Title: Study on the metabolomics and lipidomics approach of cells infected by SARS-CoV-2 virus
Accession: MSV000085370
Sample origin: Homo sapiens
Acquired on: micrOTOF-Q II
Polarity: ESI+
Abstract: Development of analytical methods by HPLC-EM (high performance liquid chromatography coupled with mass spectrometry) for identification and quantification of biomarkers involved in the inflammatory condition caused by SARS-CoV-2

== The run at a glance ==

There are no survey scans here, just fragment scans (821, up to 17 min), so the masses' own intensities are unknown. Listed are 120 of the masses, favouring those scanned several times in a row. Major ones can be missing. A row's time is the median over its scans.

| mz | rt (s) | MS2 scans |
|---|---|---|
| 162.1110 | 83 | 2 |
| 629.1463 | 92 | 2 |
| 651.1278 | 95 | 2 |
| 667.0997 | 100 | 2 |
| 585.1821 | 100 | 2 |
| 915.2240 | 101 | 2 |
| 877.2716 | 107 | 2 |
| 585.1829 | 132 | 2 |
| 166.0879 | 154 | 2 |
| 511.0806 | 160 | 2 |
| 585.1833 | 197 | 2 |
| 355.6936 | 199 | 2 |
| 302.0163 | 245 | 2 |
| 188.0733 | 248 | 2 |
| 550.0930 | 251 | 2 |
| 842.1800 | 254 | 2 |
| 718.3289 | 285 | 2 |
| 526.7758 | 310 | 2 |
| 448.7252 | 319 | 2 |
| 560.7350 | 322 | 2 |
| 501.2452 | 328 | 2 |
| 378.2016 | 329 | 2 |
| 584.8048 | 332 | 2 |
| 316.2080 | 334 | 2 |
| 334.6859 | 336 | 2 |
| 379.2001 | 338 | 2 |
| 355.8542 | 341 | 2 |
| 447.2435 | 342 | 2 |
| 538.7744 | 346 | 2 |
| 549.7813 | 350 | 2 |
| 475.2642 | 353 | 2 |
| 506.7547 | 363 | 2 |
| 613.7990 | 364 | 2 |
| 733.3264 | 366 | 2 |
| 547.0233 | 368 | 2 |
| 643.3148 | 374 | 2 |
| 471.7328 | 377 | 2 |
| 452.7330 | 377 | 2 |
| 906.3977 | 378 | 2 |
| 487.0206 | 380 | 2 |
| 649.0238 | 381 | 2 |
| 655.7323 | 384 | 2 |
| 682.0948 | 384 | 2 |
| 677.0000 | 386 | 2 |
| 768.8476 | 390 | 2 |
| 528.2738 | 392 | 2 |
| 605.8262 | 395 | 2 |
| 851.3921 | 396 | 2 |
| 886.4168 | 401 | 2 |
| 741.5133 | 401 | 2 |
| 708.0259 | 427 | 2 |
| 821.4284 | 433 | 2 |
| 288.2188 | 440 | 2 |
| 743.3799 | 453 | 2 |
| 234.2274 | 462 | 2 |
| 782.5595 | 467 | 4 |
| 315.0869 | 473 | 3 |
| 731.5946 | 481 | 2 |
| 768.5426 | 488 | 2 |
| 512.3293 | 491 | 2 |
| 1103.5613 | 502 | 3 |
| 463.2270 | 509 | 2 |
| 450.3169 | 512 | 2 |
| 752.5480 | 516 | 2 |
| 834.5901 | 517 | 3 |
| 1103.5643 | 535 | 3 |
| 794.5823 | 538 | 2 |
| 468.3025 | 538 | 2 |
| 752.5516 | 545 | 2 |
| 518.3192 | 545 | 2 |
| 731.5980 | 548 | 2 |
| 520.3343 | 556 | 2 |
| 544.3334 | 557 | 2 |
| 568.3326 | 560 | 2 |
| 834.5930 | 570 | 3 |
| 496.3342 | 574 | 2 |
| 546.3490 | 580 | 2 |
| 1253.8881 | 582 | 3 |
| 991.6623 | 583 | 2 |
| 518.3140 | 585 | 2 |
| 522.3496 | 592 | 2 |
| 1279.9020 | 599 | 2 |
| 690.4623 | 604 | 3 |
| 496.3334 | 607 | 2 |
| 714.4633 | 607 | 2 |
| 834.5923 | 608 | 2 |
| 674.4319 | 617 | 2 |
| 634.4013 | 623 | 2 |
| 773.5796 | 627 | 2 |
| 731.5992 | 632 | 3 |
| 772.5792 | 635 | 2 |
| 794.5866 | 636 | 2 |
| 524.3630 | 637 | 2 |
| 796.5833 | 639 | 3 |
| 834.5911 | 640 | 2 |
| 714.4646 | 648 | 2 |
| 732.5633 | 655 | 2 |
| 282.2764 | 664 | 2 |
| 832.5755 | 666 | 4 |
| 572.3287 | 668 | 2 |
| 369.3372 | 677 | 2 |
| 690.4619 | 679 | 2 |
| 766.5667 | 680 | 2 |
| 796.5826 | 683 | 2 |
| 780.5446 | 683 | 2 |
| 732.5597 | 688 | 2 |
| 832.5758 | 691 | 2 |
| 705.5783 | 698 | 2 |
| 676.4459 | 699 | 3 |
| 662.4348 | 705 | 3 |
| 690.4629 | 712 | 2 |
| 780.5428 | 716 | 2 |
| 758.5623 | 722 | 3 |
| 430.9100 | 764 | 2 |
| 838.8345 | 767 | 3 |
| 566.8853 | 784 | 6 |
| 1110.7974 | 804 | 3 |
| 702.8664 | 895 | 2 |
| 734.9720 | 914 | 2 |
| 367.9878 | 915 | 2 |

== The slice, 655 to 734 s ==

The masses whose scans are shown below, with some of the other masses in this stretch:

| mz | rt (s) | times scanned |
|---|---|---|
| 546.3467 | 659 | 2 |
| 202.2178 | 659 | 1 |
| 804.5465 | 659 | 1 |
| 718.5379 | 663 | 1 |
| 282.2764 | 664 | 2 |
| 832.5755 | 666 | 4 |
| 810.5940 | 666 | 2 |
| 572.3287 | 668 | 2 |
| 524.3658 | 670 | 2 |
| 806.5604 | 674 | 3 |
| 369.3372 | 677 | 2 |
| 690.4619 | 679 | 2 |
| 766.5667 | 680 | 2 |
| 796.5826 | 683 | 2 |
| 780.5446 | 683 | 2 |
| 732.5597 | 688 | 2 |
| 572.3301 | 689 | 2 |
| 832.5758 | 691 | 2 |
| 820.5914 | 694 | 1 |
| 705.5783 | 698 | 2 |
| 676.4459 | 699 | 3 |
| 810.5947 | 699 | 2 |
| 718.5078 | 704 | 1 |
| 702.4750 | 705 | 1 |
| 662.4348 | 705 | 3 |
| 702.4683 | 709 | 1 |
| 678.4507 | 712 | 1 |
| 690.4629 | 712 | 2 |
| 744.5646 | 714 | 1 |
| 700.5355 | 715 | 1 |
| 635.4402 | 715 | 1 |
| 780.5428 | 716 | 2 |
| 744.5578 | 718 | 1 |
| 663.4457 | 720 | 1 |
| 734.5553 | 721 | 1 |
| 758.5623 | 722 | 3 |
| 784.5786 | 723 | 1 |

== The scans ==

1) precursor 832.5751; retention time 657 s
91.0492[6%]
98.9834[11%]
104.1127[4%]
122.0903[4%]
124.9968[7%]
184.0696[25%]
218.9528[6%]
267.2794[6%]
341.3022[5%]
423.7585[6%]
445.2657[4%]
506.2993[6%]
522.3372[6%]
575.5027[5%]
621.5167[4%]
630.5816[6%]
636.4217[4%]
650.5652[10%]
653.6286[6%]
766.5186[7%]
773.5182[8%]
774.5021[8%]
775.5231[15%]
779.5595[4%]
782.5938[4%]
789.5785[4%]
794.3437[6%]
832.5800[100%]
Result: Tentative composition C48H83NO8P+.

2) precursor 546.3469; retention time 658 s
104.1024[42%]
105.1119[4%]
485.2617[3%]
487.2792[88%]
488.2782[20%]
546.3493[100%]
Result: Likely the lipid LPC 18:0 (C26H54NO7P, [M+Na]+). A better scan would help confirm this.
Peak formulas, by exact mass: 546.3493: C26H54NNaO7P+ (precursor); 487.2792: C23H45NaO7P+ (loss of C3H9N)

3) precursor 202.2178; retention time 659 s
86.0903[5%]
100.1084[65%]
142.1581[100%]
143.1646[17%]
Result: C12H28NO+; most likely C12H27NO as [M+H]+. No structure assigned.
Peak formulas, by exact mass: 142.1581: C9H20N+ (loss of C3H8O)

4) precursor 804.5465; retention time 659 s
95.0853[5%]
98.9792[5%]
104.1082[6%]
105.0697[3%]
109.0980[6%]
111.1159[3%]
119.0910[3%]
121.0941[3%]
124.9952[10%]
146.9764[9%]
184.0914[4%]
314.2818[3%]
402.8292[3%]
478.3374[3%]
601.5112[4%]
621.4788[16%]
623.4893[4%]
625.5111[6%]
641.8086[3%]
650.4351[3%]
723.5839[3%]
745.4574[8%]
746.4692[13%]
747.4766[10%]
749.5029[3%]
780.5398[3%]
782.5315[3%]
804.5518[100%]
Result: Tentatively the lipid PC O-36:5;O (C44H80NO8P, [M+Na]+).
Peak formulas, by exact mass: 804.5518: C44H80NNaO8P+ (precursor); 747.4766: C40H71NNaO8P+•; 746.4692: C40H70NNaO8P+ (loss of C4H10); 601.5112: C37H70NaO4+; 111.1159: C8H15+; 105.0697: C8H9+; 95.0853: C7H11+

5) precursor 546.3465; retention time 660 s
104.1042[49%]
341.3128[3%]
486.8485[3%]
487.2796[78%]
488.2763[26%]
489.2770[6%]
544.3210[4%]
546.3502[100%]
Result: Likely the lipid LPC 18:0 (C26H54NO7P, [M+Na]+). A better scan would help confirm this.
Peak formulas, by exact mass: 546.3502: C26H54NNaO7P+ (precursor); 487.2796: C23H45NaO7P+ (loss of C3H9N)

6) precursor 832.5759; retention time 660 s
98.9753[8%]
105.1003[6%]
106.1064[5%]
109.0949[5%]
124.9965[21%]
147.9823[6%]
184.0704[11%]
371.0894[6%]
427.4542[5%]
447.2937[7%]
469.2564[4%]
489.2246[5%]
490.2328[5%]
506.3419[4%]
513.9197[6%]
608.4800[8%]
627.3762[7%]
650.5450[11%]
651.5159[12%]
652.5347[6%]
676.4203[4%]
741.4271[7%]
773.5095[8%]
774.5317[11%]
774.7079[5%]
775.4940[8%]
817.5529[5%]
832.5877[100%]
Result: Tentative composition C48H83NO8P+. A better scan would help confirm this.

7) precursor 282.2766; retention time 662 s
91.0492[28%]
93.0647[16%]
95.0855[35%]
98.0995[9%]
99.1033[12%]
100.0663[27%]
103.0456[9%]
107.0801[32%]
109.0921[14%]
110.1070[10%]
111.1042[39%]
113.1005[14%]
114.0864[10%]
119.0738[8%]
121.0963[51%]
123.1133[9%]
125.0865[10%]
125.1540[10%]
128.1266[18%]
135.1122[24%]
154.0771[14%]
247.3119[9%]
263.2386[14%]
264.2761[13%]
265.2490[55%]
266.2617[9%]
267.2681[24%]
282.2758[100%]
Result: C18H36NO+; most likely C18H35NO as [M+H]+. No structure assigned. Some main peaks are unassigned, so the spectrum may be mixed.

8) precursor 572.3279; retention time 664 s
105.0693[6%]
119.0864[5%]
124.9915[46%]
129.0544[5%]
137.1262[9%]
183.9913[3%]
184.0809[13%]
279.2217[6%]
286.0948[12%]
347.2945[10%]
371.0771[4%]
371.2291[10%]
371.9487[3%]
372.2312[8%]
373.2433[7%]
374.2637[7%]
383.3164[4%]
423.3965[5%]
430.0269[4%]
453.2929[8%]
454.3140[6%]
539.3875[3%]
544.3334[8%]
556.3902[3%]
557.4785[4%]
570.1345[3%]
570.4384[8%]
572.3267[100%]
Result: Losses from the precursor: CO to 544.3334. Low-mass fragments fit 129.0544 C6H9O3+, 105.0693 C8H9+.

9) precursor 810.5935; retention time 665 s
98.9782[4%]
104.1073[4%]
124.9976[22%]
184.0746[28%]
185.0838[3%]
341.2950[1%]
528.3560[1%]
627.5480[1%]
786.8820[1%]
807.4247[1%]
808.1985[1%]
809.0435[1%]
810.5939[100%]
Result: C46H85NO8P+; most likely C46H84NO8P as [M+H]+. No structure assigned. A better scan would help confirm this.
Peak formulas, by exact mass: 810.5939: C46H85NO8P+ (precursor); 104.1073: C5H14NO+

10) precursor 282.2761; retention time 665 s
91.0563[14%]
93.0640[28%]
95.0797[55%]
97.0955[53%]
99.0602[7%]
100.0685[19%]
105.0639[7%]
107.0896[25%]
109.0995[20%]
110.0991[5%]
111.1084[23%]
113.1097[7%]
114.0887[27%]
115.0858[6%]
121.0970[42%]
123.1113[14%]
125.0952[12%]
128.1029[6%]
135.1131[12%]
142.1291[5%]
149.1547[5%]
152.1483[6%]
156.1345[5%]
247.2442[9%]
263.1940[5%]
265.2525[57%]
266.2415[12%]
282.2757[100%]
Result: Ion formula C18H36NO+; adduct and structure open. Some main peaks are unassigned, so the spectrum may be mixed.

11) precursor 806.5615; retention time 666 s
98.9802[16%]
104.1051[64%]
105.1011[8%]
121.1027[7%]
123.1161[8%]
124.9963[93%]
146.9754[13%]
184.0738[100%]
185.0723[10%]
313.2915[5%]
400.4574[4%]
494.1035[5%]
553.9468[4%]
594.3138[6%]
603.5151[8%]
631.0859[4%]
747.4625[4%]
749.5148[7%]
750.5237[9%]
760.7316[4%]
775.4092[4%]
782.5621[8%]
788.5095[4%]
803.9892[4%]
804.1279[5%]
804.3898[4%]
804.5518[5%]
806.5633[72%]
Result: Tentative composition C46H81NO8P+. A better scan would help confirm this.

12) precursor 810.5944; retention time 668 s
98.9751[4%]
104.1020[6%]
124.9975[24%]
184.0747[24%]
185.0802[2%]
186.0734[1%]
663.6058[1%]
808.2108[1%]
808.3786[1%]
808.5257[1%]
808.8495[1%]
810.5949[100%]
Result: Ion formula C46H85NO8P+; adduct and structure open. A better scan would help confirm this.

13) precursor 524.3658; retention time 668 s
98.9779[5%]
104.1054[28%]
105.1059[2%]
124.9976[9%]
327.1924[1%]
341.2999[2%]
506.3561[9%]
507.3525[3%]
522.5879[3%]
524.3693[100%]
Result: Ion formula C26H55NO7P+; adduct and structure open.
Peak formulas, by exact mass: 524.3693: C26H55NO7P+ (precursor); 506.3561: C26H53NO6P+ (loss of H2O); 327.1924: C14H32O6P+; 104.1054: C5H14NO+

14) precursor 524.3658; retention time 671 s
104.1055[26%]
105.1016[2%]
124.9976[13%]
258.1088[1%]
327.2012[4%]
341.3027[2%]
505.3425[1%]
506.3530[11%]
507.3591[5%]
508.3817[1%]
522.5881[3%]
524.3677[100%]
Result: Ion formula C26H55NO7P+; adduct and structure open.

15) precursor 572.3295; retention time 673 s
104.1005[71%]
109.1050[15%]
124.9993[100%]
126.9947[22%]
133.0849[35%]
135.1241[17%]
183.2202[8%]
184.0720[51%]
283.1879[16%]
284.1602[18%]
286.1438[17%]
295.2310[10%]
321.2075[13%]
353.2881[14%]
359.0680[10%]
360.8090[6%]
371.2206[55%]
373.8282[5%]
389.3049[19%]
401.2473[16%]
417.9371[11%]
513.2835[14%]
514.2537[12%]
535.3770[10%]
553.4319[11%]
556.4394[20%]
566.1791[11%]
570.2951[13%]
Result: Tentative composition C29H51NO8P+.
Peak formulas, by exact mass: 514.2537: C25H41NO8P+ (loss of C4H10); 513.2835: C26H44NO7P+•; 371.2206: C19H34NO4P+•; 286.1438: C17H20NO3+; 284.1602: C11H27NO5P+; 283.1879: C16H27O4+; 184.0720: C5H15NO4P+; 124.9993: C2H6O4P+

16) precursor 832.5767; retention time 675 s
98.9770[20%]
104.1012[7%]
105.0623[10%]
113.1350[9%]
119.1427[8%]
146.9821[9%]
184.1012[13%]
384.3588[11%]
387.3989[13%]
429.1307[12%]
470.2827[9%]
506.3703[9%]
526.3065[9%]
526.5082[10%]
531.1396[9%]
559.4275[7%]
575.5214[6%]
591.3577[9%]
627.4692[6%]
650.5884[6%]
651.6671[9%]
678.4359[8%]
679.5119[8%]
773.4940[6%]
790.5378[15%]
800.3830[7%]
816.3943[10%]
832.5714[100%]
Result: Ion formula C46H84NNaO8P+; adduct and structure open. This ion alone may not settle the call.

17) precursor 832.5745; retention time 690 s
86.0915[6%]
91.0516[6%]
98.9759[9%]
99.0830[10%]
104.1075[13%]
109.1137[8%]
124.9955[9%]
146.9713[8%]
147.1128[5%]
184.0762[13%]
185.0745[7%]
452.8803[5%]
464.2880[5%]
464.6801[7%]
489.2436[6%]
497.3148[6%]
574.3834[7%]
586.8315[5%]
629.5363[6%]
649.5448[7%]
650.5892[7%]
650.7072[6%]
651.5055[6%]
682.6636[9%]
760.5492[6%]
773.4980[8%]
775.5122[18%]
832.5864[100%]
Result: Ion formula C46H84NNaO8P+; adduct and structure open. This ion alone may not settle the call.

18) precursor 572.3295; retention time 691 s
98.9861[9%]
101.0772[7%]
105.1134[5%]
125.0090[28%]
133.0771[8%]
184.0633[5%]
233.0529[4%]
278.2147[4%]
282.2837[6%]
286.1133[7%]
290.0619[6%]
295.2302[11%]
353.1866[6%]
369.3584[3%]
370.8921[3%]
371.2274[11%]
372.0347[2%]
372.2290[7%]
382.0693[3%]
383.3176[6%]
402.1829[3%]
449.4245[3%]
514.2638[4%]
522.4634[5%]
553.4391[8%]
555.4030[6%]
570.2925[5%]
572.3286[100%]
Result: Tentative composition C29H51NO8P+. A better scan would help confirm this.

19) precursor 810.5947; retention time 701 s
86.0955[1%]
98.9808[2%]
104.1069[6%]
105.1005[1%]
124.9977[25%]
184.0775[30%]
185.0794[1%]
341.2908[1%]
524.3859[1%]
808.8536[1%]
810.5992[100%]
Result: Ion formula C46H85NO8P+; adduct and structure open. A better scan would help confirm this.

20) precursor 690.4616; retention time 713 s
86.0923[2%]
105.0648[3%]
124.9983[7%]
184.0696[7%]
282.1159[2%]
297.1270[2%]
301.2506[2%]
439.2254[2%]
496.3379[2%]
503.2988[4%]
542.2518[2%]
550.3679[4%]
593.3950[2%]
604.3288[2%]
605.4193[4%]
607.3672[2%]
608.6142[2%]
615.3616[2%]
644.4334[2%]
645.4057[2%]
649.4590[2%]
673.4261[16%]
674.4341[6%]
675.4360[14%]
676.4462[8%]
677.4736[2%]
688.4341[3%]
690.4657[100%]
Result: Losses from the precursor: C2H7N to 645.4057. Low-mass fragments fit 105.0648 C3H9N2O2+.

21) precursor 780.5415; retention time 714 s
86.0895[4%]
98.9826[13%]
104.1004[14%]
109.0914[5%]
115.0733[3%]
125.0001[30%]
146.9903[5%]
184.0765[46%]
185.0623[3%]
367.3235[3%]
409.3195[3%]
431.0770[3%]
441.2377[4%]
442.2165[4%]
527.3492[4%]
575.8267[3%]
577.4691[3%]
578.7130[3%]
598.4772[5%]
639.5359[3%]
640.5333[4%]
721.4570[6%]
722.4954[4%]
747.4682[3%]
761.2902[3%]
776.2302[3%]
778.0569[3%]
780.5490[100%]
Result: Tentative composition C44H79NO8P+. A better scan would help confirm this.

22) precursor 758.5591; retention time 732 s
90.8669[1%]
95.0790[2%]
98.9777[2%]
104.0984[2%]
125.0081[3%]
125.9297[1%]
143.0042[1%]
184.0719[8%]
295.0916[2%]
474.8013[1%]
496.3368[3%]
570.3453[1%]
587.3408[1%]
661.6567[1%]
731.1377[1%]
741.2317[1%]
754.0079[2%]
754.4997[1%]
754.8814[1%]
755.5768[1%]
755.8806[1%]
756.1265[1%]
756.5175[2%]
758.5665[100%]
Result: Level 3: PC 34:2 | C42H80NO8P | [M+H]+. Only the total of carbons and double bonds is known.
Peak formulas, by exact mass: 758.5665: C42H81NO8P+ (precursor); 496.3368: C24H51NO7P+; 295.0916: C11H20O7P+; 184.0719: C5H15NO4P+

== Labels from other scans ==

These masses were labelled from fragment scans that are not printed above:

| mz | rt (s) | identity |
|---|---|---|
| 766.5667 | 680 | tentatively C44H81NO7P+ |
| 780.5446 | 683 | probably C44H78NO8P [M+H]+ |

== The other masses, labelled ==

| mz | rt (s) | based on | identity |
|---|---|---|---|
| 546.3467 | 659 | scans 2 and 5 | likely LPC 18:0, C26H54NO7P [M+Na]+ |
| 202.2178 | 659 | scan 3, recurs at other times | probably C12H27NO [M+H]+ (perhaps background, or a peak's tail) |
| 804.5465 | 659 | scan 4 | tentatively PC O-36:5;O, C44H80NO8P [M+Na]+ |
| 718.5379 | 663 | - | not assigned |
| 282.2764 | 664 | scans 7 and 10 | probably C18H35NO [M+H]+ (the spectrum may be mixed) |
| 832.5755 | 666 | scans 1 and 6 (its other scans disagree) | tentatively C48H83NO8P+ |
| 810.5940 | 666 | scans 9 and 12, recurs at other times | probably C46H84NO8P [M+H]+ (perhaps background, or a peak's tail) |
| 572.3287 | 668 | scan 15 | tentatively C29H51NO8P+ |
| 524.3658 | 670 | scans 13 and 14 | C26H55NO7P+ |
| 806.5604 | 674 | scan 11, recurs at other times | tentatively C46H81NO8P+ (perhaps background, or a peak's tail) |
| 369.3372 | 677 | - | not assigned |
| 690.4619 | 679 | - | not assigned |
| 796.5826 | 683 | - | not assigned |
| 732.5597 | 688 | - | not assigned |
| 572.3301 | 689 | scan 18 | tentatively C29H51NO8P+ |
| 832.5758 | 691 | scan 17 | probably C46H84NNaO8P+ |
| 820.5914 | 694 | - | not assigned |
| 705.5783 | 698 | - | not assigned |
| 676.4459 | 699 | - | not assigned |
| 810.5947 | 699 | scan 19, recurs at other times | probably C46H85NO8P+ (perhaps background, or a peak's tail) |
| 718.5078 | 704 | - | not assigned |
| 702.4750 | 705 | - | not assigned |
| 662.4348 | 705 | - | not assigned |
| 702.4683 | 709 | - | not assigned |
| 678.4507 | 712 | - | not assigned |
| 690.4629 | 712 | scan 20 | not assigned |
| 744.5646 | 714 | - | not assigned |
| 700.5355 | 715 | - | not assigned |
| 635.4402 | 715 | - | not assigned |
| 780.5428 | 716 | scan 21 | tentatively C44H79NO8P+ |
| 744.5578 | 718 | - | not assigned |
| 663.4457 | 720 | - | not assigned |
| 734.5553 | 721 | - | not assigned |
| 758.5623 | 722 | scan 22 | PC 34:2, C42H80NO8P [M+H]+ |
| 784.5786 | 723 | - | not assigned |